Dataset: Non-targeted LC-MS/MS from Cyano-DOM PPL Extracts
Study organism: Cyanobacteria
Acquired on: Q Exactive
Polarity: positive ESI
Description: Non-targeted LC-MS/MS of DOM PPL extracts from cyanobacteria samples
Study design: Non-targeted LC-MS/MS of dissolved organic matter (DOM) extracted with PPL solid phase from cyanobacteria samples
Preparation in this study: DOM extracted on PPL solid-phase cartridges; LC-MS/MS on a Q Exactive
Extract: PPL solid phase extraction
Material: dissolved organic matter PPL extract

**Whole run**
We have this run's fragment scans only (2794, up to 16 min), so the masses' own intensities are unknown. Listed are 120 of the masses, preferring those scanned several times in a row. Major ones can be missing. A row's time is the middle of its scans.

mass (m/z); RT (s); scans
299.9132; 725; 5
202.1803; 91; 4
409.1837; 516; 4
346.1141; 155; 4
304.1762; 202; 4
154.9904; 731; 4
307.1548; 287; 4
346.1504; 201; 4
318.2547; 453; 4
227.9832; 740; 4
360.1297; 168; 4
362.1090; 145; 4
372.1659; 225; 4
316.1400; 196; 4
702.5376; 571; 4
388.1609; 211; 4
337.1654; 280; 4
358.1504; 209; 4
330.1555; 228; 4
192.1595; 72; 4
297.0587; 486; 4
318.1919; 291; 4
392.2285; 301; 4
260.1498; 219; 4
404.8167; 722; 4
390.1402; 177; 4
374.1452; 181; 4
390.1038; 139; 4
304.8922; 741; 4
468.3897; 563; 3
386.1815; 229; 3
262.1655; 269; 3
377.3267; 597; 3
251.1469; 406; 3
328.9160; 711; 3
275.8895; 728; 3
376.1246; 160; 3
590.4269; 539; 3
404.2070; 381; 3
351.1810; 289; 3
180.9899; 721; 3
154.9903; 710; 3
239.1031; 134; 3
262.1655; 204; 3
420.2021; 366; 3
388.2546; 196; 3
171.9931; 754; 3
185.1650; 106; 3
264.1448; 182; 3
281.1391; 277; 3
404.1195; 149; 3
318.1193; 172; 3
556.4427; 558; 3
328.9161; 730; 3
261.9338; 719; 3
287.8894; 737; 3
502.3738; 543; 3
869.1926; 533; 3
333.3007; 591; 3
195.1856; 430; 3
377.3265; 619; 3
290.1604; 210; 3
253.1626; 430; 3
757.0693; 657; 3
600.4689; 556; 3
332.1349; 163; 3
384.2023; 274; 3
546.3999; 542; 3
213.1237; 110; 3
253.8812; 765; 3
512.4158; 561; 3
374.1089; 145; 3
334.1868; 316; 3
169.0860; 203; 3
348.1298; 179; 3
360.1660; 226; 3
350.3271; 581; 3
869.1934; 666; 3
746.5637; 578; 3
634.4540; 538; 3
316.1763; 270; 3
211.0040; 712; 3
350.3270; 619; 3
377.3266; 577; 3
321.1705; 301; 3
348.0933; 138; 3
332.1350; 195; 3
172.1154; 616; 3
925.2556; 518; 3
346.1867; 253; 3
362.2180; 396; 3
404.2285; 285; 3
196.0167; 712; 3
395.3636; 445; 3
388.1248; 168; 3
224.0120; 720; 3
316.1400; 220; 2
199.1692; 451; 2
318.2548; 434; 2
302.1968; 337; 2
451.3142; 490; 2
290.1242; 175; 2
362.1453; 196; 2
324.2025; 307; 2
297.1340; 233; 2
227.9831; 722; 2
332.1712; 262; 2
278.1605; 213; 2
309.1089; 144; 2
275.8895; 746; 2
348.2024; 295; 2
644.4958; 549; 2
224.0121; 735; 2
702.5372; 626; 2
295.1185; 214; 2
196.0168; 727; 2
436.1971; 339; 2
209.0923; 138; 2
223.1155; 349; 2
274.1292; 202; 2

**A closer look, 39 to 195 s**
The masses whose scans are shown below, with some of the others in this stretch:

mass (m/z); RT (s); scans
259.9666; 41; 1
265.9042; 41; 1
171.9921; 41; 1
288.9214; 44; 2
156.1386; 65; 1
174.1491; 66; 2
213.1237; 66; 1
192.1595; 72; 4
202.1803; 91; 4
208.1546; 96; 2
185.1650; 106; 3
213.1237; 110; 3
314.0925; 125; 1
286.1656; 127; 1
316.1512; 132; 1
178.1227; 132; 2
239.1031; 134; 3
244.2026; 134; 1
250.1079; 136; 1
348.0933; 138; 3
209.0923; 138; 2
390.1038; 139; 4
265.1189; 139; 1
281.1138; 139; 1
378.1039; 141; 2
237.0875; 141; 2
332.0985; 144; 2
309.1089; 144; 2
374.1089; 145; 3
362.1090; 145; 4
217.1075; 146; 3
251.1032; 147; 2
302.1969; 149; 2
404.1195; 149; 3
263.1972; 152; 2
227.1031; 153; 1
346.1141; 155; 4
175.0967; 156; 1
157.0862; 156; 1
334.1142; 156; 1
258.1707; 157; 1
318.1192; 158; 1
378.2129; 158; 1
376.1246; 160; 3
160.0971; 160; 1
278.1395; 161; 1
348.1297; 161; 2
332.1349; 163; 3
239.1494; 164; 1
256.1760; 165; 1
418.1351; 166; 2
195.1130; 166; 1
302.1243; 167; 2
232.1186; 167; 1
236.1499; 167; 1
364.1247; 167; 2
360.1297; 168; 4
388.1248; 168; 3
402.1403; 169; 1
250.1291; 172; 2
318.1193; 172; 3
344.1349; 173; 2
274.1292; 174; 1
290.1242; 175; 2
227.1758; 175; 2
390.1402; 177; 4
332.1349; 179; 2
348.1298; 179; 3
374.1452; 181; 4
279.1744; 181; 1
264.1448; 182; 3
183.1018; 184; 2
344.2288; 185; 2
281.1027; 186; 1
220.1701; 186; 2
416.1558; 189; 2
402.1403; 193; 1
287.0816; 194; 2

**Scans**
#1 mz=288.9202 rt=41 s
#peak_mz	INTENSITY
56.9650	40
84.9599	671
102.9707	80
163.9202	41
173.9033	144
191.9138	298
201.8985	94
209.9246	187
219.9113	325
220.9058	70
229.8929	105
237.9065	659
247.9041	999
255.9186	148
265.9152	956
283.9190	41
Likely inorganic or metal-containing ion. Confidence 0.65.

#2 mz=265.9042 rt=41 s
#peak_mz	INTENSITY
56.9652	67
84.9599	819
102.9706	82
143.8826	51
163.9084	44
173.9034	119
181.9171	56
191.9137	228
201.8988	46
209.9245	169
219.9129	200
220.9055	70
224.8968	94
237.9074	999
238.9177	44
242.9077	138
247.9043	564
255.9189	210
Likely inorganic or metal-containing ion. Confidence 0.65.

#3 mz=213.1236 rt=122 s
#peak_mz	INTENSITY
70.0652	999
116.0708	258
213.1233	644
Likely Pro-Pro, O=C(O)C1CCCN1C(=O)C1CCCN1 or a close isomer (C10H16N2O3, [M+H]+). Confidence 0.74.
Peak assignments:
70.0652 C4H8N+ loss of C6H9NO3
116.0708 C5H10NO2+ loss of C5H7NO
213.1233 C10H17N2O3+ precursor

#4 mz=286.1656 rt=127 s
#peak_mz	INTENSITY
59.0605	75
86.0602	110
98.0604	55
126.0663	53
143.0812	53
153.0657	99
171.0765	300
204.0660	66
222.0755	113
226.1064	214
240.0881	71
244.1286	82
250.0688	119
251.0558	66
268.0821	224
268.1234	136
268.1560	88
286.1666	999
Mass differences fit H2O to 268.1560. Low-mass fragments fit 126.0663 C5H8N3O+, 98.0604 C5H8NO+, 86.0602 C4H8NO+, 59.0605 C2H7N2+. No confident formula. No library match.

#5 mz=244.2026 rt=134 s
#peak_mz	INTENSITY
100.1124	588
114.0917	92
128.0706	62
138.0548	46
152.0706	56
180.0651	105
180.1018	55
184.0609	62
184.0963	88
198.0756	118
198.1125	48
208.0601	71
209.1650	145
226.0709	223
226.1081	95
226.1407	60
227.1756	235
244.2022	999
Ion C12H26N3O2+, likely [M+H]+ of C12H25N3O2; structure open. Confidence 0.89.
Peak assignments:
100.1124 C6H14N+ loss of C6H12N2O2
114.0917 C6H12NO+ loss of C6H14N2O
128.0706 C6H10NO2+ loss of C6H16N2
209.1650 C12H21N2O+ loss of H2O + NH3
227.1756 C12H23N2O2+ loss of NH3
244.2022 C12H26N3O2+ precursor

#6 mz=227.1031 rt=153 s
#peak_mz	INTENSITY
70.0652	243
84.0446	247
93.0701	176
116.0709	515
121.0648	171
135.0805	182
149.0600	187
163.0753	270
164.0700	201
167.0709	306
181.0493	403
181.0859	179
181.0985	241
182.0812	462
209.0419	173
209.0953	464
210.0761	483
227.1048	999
Mass differences fit NH3 to 210.0761, CH3NO to 182.0812. Low-mass fragments fit 167.0709 C9H11O3+, 135.0805 C9H11O+, 121.0648 C8H9O+, 116.0709 C5H10NO2+, 93.0701 C7H9+, 84.0446 C4H6NO+, 70.0652 C4H8N+. Commonly read as 84.0446 (glutamate or glutamine fragment), 70.0652 (proline immonium), though other structures fit. No confident formula. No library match.

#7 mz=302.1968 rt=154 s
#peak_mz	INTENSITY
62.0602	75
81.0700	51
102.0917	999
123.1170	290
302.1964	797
Ion C15H28NO5+, likely [M+H]+ of C15H27NO5; structure open. Confidence 0.98.
Peak assignments:
62.0602 C2H8NO+
81.0700 C6H9+
102.0917 C5H12NO+
123.1170 C9H15+ loss of C6H13NO5
302.1964 C15H28NO5+ precursor
Possible structures for C15H27NO5 [M+H]+ (probability):
CC1(C)CC(OC(=O)CCC(=O)O)CC(C)(C)N1CCO 0.54
CC1(C)CC(O)CC(C)(C)N1CCOC(=O)CCC(=O)O 0.05
CCON1C(C)(C)CC(OC(=O)CCC(=O)O)CC1(C)C 0.04
CC(O)N1C(C)(C)CC(OC(=O)CCC(=O)O)CC1(C)C 0.03
other 0.34

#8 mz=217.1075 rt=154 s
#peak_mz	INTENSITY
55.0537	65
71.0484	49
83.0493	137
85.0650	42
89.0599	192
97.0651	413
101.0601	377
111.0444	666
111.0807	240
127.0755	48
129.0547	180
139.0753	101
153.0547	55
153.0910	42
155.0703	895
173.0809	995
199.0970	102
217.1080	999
The ion is C10H17O5+. Confidence 0.99.
Peak assignments:
55.0537 C4H7+ loss of C6H10O5
71.0484 C4H7O+ loss of C6H10O4
83.0493 C5H7O+ loss of C5H10O4
85.0650 C5H9O+ loss of C5H8O4
89.0599 C4H9O2+ loss of C6H8O3
97.0651 C6H9O+ loss of C4H8O4
101.0601 C5H9O2+ loss of C5H8O3
111.0444 C6H7O2+ loss of C4H10O3
111.0807 C7H11O+ loss of C3H6O4
127.0755 C7H11O2+ loss of C3H6O3
129.0547 C6H9O3+ loss of C4H8O2
139.0753 C8H11O2+ loss of C2H6O3
153.0547 C8H9O3+
153.0910 C9H13O2+ loss of CH2O2 + H2O
155.0703 C8H11O3+ loss of C2H6O2
173.0809 C8H13O4+ loss of C2H4O
199.0970 C10H15O4+ loss of H2O
217.1080 C10H17O5+ precursor

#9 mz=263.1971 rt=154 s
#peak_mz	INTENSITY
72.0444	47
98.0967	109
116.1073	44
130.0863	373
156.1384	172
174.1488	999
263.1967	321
Ion C12H27N2O4+, likely [M+H]+ of C12H26N2O4; structure open. Confidence 0.98.
Peak assignments:
72.0444 C3H6NO+ loss of C9H21NO3
98.0967 C6H12N+ loss of C6H15NO4
116.1073 C6H14NO+ loss of C6H13NO3
130.0863 C6H12NO2+ loss of C6H15NO2
156.1384 C9H18NO+ loss of C3H9NO3
174.1488 C9H20NO2+ loss of C3H7NO2
263.1967 C12H27N2O4+ precursor

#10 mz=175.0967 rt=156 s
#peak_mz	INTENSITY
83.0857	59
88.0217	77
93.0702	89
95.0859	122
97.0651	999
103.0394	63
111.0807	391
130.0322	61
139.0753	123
Ion C8H15O4+, likely [M+H]+ of C8H14O4; structure open. Confidence 0.78.
Peak assignments:
83.0857 C6H11+ loss of C2H4O4
93.0702 C7H9+
95.0859 C7H11+ loss of CH4O4
97.0651 C6H9O+ loss of C2H6O3
103.0394 C4H7O3+ loss of C4H8O
111.0807 C7H11O+ loss of CH2O2 + H2O
139.0753 C8H11O2+ loss of 2 H2O

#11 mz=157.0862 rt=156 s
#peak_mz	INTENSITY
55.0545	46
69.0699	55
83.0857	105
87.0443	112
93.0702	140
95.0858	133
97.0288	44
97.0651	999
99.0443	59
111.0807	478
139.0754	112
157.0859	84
Appears at about the same time as scan 10, and together they fit one molecule, C8H14O4, as [M+H]+ there and [M+H-H2O]+ here. So this ion is probably C8H13O3+.
Peak assignments:
55.0545 C4H7+ loss of C4H6O3
69.0699 C5H9+ loss of C3H4O3
83.0857 C6H11+ loss of C2H2O3
87.0443 C4H7O2+ loss of C4H6O
93.0702 C7H9+ loss of CH2O2 + H2O
95.0858 C7H11+ loss of CH2O3
97.0288 C5H5O2+ loss of C3H8O
97.0651 C6H9O+ loss of C2H4O2
99.0443 C5H7O2+ loss of C3H6O
111.0807 C7H11O+ loss of CH2O2
139.0754 C8H11O2+ loss of H2O
157.0859 C8H13O3+ precursor

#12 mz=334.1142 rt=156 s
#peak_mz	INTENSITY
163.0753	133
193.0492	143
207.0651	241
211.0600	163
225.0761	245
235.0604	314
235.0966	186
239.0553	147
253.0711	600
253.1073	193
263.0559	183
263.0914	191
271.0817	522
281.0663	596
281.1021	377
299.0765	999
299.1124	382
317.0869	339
Ion C13H20NO9+, likely [M+NH4]+ of C13H16O9; structure open. Confidence 0.99.
Peak assignments:
163.0753 C10H11O2+ loss of C3H9NO7
193.0492 C10H9O4+
207.0651 C11H11O4+
211.0600 C10H11O5+ loss of C3H9NO4
225.0761 C11H13O5+ loss of C2H7NO4
235.0604 C12H11O5+
239.0553 C11H11O6+
253.0711 C12H13O6+
263.0559 C13H11O6+
271.0817 C12H15O7+ loss of CH5NO2
281.0663 C13H13O7+ loss of 2 H2O + NH3
299.0765 C13H15O8+ loss of H2O + NH3
317.0869 C13H17O9+ loss of NH3

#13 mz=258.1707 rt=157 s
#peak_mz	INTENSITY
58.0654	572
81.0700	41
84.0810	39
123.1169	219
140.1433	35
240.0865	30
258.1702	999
Ion C13H24NO4+, likely [M+H]+ of C13H23NO4; structure open. Confidence 0.99.
Peak assignments:
58.0654 C3H8N+
81.0700 C6H9+ loss of C7H15NO4
84.0810 C5H10N+ loss of C8H14O4
123.1169 C9H15+ loss of C4H9NO4
140.1433 C9H18N+ loss of C4H6O4
258.1702 C13H24NO4+ precursor
Possible structures for C13H23NO4 [M+H]+ (probability):
4-oxo-4-(2,2,6,6-tetramethylpiperidin-4-yl)oxybutanoic acid, CC1(C)CC(OC(=O)CCC(=O)O)CC(C)(C)N1 0.39
COC(=O)CC(=O)OC1CC(C)(C)NC(C)(C)C1 0.07
other 0.54

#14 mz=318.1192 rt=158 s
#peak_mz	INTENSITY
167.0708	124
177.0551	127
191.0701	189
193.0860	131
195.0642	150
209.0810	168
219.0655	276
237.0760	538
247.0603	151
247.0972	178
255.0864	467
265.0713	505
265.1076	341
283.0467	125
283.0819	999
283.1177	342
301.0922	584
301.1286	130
The ion is C13H20NO8+. Confidence 0.99.
Peak assignments:
167.0708 C9H11O3+ loss of C4H9NO5
177.0551 C10H9O3+
191.0701 C11H11O3+
193.0860 C11H13O3+ loss of C2H7NO5
209.0810 C11H13O4+ loss of C2H7NO4
219.0655 C12H11O4+
237.0760 C12H13O5+
247.0603 C13H11O5+
255.0864 C12H15O6+ loss of CH5NO2
265.0713 C13H13O6+ loss of 2 H2O + NH3
283.0819 C13H15O7+ loss of H2O + NH3
301.0922 C13H17O8+ loss of NH3

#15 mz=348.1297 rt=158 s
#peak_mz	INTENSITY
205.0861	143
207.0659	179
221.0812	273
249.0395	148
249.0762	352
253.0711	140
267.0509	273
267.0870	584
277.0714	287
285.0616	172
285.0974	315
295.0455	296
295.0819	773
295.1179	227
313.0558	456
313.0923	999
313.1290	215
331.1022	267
Ion C14H22NO9+, likely [M+NH4]+ of C14H18O9; structure open. Confidence 0.96.
Peak assignments:
205.0861 C12H13O3+
207.0659 C11H11O4+
221.0812 C12H13O4+
249.0395 C12H9O6+
249.0762 C13H13O5+
253.0711 C12H13O6+
267.0509 C12H11O7+
267.0870 C13H15O6+
277.0714 C14H13O6+
285.0616 C12H13O8+
285.0974 C13H17O7+ loss of CH5NO2
295.0819 C14H15O7+ loss of 2 H2O + NH3
313.0923 C14H17O8+ loss of H2O + NH3
331.1022 C14H19O9+ loss of NH3

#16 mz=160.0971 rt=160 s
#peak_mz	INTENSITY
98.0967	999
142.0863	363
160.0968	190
Ion C7H14NO3+, likely [M+H]+ of C7H13NO3; structure open. Confidence 0.93.
Peak assignments:
98.0967 C6H12N+ loss of CH2O3
142.0863 C7H12NO2+ loss of H2O
160.0968 C7H14NO3+ precursor
Possible structures for C7H13NO3 [M+H]+ (probability):
7-amino-3-oxoheptanoic acid, NCCCCC(=O)CC(=O)O 0.10
other 0.90

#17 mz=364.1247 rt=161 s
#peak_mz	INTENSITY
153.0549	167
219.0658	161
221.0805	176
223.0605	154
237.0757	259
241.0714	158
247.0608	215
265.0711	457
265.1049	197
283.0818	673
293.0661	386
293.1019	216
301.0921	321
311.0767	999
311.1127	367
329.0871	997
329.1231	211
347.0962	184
Ion C14H22NO10+, likely [M+NH4]+ of C14H18O10; structure open. Confidence 0.96.
Peak assignments:
153.0549 C8H9O3+
219.0658 C12H11O4+
221.0805 C12H13O4+
223.0605 C11H11O5+
237.0757 C12H13O5+
241.0714 C11H13O6+ loss of C3H9NO4
247.0608 C13H11O5+
265.0711 C13H13O6+
283.0818 C13H15O7+
293.0661 C14H13O7+
301.0921 C13H17O8+ loss of CH5NO2
311.0767 C14H15O8+ loss of 2 H2O + NH3
329.0871 C14H17O9+ loss of H2O + NH3
347.0962 C14H19O10+ loss of NH3

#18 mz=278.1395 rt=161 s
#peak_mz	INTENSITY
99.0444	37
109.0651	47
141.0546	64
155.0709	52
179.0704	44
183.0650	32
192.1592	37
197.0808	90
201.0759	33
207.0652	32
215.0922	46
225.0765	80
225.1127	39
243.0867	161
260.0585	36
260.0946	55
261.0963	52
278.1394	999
Low-mass fragments fit 155.0709 C8H11O3+, 109.0651 C7H9O+, 99.0444 C5H7O2+. No confident formula. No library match.

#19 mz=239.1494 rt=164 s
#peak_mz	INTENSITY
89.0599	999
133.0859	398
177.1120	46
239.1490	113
The ion is C10H23O6+. Confidence 1.00. Class: Organooxygen compounds.
Peak assignments:
89.0599 C4H9O2+ loss of C6H14O4
133.0859 C6H13O3+ loss of C4H10O3
177.1120 C8H17O4+ loss of C2H6O2
239.1490 C10H23O6+ precursor

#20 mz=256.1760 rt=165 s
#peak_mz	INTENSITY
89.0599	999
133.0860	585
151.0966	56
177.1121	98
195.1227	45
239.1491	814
pentaethylene glycol, OCCOCCOCCOCCOCCO; C10H22O6, [M+NH4]+. No standard was run. Confidence 0.91.
Peak assignments:
89.0599 C4H9O2+
133.0860 C6H13O3+
151.0966 C6H15O4+ loss of C4H11NO2
177.1121 C8H17O4+
195.1227 C8H19O5+ loss of C2H7NO
239.1491 C10H23O6+ loss of NH3
Possible structures for C10H22O6 [M+NH4]+ (probability):
pentaethylene glycol, OCCOCCOCCOCCOCCO 0.91
other 0.09

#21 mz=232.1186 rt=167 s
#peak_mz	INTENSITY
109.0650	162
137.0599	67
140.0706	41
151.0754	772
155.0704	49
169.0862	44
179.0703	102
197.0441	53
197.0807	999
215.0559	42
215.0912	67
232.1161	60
Ion C10H18NO5+, likely [M+NH4]+ of C10H14O5; structure open. Confidence 0.86.
Peak assignments:
109.0650 C7H9O+ loss of C3H9NO4
137.0599 C8H9O2+
151.0754 C9H11O2+
155.0704 C8H11O3+ loss of C2H7NO2
169.0862 C9H13O3+ loss of CH5NO2
179.0703 C10H11O3+ loss of 2 H2O + NH3
197.0807 C10H13O4+ loss of H2O + NH3
215.0912 C10H15O5+ loss of NH3
232.1161 C10H18NO5+ precursor

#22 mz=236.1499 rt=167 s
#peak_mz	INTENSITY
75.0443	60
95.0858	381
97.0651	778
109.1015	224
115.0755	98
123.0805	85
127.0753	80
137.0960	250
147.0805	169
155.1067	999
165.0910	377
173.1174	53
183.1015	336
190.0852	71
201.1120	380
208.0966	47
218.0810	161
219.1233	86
Ion C10H22NO5+, likely [M+NH4]+ of C10H18O5; structure open. Confidence 0.98.
Peak assignments:
75.0443 C3H7O2+ loss of C7H15NO3
95.0858 C7H11+
97.0651 C6H9O+
109.1015 C8H13+
115.0755 C6H11O2+ loss of C4H11NO3
123.0805 C8H11O+
127.0753 C7H11O2+
137.0960 C9H13O+
147.0805 C10H11O+
155.1067 C9H15O2+
165.0910 C10H13O2+
173.1174 C9H17O3+ loss of CH5NO2
183.1015 C10H15O3+ loss of 2 H2O + NH3
201.1120 C10H17O4+ loss of H2O + NH3
219.1233 C10H19O5+ loss of NH3

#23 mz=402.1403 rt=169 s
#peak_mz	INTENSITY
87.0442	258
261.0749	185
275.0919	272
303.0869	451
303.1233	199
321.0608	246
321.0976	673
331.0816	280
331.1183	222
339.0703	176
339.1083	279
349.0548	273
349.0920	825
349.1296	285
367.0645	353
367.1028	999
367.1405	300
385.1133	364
Ion C17H24NO10+, likely [M+NH4]+ of C17H20O10; structure open. Confidence 0.96.
Peak assignments:
87.0442 C4H7O2+
261.0749 C14H13O5+
275.0919 C15H15O5+
303.0869 C16H15O6+
321.0608 C15H13O8+
321.0976 C16H17O7+
331.0816 C17H15O7+
339.0703 C15H15O9+
339.1083 C16H19O8+ loss of CH5NO2
349.0920 C17H17O8+ loss of 2 H2O + NH3
367.1028 C17H19O9+ loss of H2O + NH3
385.1133 C17H21O10+ loss of NH3

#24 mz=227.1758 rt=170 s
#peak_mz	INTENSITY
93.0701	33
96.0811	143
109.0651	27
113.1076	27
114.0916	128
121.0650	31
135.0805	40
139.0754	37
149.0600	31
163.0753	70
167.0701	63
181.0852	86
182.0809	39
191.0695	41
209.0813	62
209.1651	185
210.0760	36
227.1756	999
The ion is C12H23N2O2+. Confidence 1.00.
Peak assignments:
93.0701 C7H9+ loss of C5H14N2O2
96.0811 C6H10N+ loss of C6H13NO2
109.0651 C7H9O+ loss of C5H14N2O
113.1076 C6H13N2+ loss of C6H10O2
114.0916 C6H12NO+ loss of C6H11NO
121.0650 C8H9O+
135.0805 C9H11O+
139.0754 C8H11O2+ loss of C4H12N2
209.1651 C12H21N2O+ loss of H2O
227.1756 C12H23N2O2+ precursor

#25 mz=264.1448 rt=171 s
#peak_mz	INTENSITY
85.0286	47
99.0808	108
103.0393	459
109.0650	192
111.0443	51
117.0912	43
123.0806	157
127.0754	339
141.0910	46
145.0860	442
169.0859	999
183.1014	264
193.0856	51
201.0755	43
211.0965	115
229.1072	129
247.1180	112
The ion is C11H22NO6+. Confidence 0.99.
Peak assignments:
85.0286 C4H5O2+ loss of C7H17NO4
99.0808 C6H11O+ loss of C5H11NO5
103.0393 C4H7O3+ loss of C7H15NO3
109.0650 C7H9O+
111.0443 C6H7O2+
117.0912 C6H13O2+ loss of C5H9NO4
123.0806 C8H11O+
127.0754 C7H11O2+ loss of C4H11NO4
141.0910 C8H13O2+ loss of C3H9NO4
145.0860 C7H13O3+ loss of C4H9NO3
169.0859 C9H13O3+
183.1014 C10H15O3+
193.0856 C11H13O3+
201.0755 C9H13O5+
211.0965 C11H15O4+ loss of 2 H2O + NH3
229.1072 C11H17O5+ loss of H2O + NH3
247.1180 C11H19O6+ loss of NH3

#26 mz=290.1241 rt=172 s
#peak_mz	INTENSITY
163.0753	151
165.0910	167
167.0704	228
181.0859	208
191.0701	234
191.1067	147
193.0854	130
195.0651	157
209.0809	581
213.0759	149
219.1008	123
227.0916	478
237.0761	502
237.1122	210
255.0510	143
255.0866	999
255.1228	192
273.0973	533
Ion C12H20NO7+, likely [M+NH4]+ of C12H16O7; structure open. Confidence 0.99.
Peak assignments:
163.0753 C10H11O2+
165.0910 C10H13O2+ loss of C2H7NO5
167.0704 C9H11O3+ loss of C3H9NO4
181.0859 C10H13O3+ loss of C2H7NO4
191.0701 C11H11O3+
193.0854 C11H13O3+
195.0651 C10H11O4+
209.0809 C11H13O4+
213.0759 C10H13O5+ loss of C2H7NO2
227.0916 C11H15O5+ loss of CH5NO2
237.0761 C12H13O5+ loss of 2 H2O + NH3
255.0866 C12H15O6+ loss of H2O + NH3
273.0973 C12H17O7+ loss of NH3

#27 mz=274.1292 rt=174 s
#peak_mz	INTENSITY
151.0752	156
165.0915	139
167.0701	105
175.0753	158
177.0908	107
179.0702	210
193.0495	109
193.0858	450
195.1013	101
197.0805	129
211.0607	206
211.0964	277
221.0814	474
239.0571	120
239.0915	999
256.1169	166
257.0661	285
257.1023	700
The ion is C12H20NO6+. Confidence 1.00.
Peak assignments:
151.0752 C9H11O2+ loss of C3H9NO4
165.0915 C10H13O2+ loss of C2H7NO4
167.0701 C9H11O3+ loss of C3H9NO3
175.0753 C11H11O2+
177.0908 C11H13O2+
179.0702 C10H11O3+
193.0495 C10H9O4+
193.0858 C11H13O3+
195.1013 C11H15O3+ loss of CH5NO3
197.0805 C10H13O4+ loss of C2H7NO2
211.0607 C10H11O5+
211.0964 C11H15O4+ loss of CH5NO2
221.0814 C12H13O4+ loss of 2 H2O + NH3
239.0915 C12H15O5+ loss of H2O + NH3
257.1023 C12H17O6+ loss of NH3

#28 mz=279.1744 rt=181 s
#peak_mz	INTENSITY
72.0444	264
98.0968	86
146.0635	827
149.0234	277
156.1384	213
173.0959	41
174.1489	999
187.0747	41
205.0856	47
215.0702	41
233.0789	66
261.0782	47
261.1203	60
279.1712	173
Low-mass fragments fit 156.1384 C9H18NO+, 98.0968 C6H12N+, 72.0444 C3H6NO+. Tentative formulas, best first: C12H27N2O3S+, score 0.49. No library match.

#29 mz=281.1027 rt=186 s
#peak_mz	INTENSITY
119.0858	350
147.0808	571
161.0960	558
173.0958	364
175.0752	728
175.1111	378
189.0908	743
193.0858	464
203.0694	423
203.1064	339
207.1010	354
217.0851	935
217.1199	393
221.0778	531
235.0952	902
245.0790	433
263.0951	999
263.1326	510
Mass differences fit C2H2O3 to 207.1010. Low-mass fragments fit 119.0858 C9H11+. No confident formula. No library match.

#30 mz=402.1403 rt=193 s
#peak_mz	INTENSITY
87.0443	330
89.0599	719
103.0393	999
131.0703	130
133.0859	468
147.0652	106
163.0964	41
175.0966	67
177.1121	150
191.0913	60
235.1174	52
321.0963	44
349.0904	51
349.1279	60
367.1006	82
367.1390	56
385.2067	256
Ion C17H24NO10+, likely [M+NH4]+ of C17H20O10; structure open. Confidence 0.90.
Peak assignments:
87.0443 C4H7O2+
89.0599 C4H9O2+
103.0393 C4H7O3+
131.0703 C6H11O3+
133.0859 C6H13O3+
147.0652 C6H11O4+
163.0964 C7H15O4+
175.0966 C8H15O4+
177.1121 C8H17O4+
191.0913 C8H15O5+
235.1174 C10H19O6+ loss of C7H5NO4
321.0963 C16H17O7+
349.0904 C17H17O8+ loss of 2 H2O + NH3

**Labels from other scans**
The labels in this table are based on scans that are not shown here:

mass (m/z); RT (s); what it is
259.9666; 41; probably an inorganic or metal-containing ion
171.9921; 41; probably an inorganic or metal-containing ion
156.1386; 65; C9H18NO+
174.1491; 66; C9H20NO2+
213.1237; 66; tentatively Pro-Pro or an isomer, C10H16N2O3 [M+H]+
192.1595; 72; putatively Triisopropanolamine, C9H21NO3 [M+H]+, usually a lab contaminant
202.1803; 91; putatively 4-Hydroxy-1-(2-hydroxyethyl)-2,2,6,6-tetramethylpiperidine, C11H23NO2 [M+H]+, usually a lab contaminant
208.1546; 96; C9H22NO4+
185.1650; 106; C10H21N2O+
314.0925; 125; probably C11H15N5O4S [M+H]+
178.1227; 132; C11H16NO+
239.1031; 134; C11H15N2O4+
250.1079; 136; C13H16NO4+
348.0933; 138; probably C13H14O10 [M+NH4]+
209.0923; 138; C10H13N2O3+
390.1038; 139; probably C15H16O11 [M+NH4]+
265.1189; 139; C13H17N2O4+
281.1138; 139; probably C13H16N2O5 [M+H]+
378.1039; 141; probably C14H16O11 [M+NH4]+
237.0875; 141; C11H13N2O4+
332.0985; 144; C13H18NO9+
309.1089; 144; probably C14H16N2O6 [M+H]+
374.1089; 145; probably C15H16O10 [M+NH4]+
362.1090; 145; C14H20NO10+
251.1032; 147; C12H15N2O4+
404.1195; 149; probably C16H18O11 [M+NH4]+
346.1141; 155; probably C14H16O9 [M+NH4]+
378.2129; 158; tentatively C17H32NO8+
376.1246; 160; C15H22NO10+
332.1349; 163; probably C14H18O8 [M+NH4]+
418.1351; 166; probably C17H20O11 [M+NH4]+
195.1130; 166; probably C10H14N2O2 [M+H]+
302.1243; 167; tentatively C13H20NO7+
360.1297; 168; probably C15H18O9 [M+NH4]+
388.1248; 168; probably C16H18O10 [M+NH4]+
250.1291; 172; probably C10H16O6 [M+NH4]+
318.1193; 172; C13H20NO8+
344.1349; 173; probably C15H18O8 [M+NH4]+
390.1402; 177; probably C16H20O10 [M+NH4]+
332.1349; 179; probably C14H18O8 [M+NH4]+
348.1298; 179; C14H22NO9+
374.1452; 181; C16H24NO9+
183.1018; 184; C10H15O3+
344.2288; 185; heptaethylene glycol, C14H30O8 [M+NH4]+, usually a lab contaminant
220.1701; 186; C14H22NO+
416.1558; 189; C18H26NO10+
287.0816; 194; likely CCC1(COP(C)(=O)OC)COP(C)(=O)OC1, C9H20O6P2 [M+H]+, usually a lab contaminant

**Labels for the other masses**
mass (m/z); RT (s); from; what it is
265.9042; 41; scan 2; probably an inorganic or metal-containing ion
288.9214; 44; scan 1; probably an inorganic or metal-containing ion
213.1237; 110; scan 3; likely Pro-Pro or an isomer, C10H16N2O3 [M+H]+
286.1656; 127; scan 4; unlabelled
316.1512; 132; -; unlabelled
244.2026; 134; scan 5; probably C12H25N3O2 [M+H]+
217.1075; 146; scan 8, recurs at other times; C10H17O5+ (perhaps background, or a peak's tail)
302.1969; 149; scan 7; probably C15H27NO5 [M+H]+
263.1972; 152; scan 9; probably C12H26N2O4 [M+H]+
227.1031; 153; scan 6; unlabelled
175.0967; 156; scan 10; probably C8H14O4 [M+H]+
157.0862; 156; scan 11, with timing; probably [M+H-H2O]+ of the molecule that gives 175.0967 (C8H14O4)
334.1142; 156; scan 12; probably C13H16O9 [M+NH4]+
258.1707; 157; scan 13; probably C13H23NO4 [M+H]+
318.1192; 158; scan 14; C13H20NO8+
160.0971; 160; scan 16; probably C7H13NO3 [M+H]+
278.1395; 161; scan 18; unlabelled
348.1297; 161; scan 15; probably C14H18O9 [M+NH4]+
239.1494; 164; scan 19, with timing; probably [M+H]+ of the molecule that gives 256.1760 (pentaethylene glycol), usually a lab contaminant
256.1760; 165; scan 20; pentaethylene glycol, C10H22O6 [M+NH4]+, usually a lab contaminant
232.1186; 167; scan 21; probably C10H14O5 [M+NH4]+
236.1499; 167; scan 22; probably C10H18O5 [M+NH4]+
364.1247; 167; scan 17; probably C14H18O10 [M+NH4]+
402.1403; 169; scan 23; probably C17H20O10 [M+NH4]+
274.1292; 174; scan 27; C12H20NO6+
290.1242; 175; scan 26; probably C12H16O7 [M+NH4]+
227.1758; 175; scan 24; C12H23N2O2+
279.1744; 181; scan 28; unlabelled
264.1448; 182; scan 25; C11H22NO6+
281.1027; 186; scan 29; unlabelled
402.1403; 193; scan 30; probably C17H20O10 [M+NH4]+

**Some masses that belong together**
- At 156 s, 2 masses probably come from one molecule, C8H14O4: 175.0967 [M+H]+ and 157.0862 [M+H-H2O]+.
- At 165 s, 2 masses probably come from one molecule, pentaethylene glycol (C10H22O6), usually a lab contaminant: 256.1760 [M+NH4]+ and 239.1494 [M+H]+.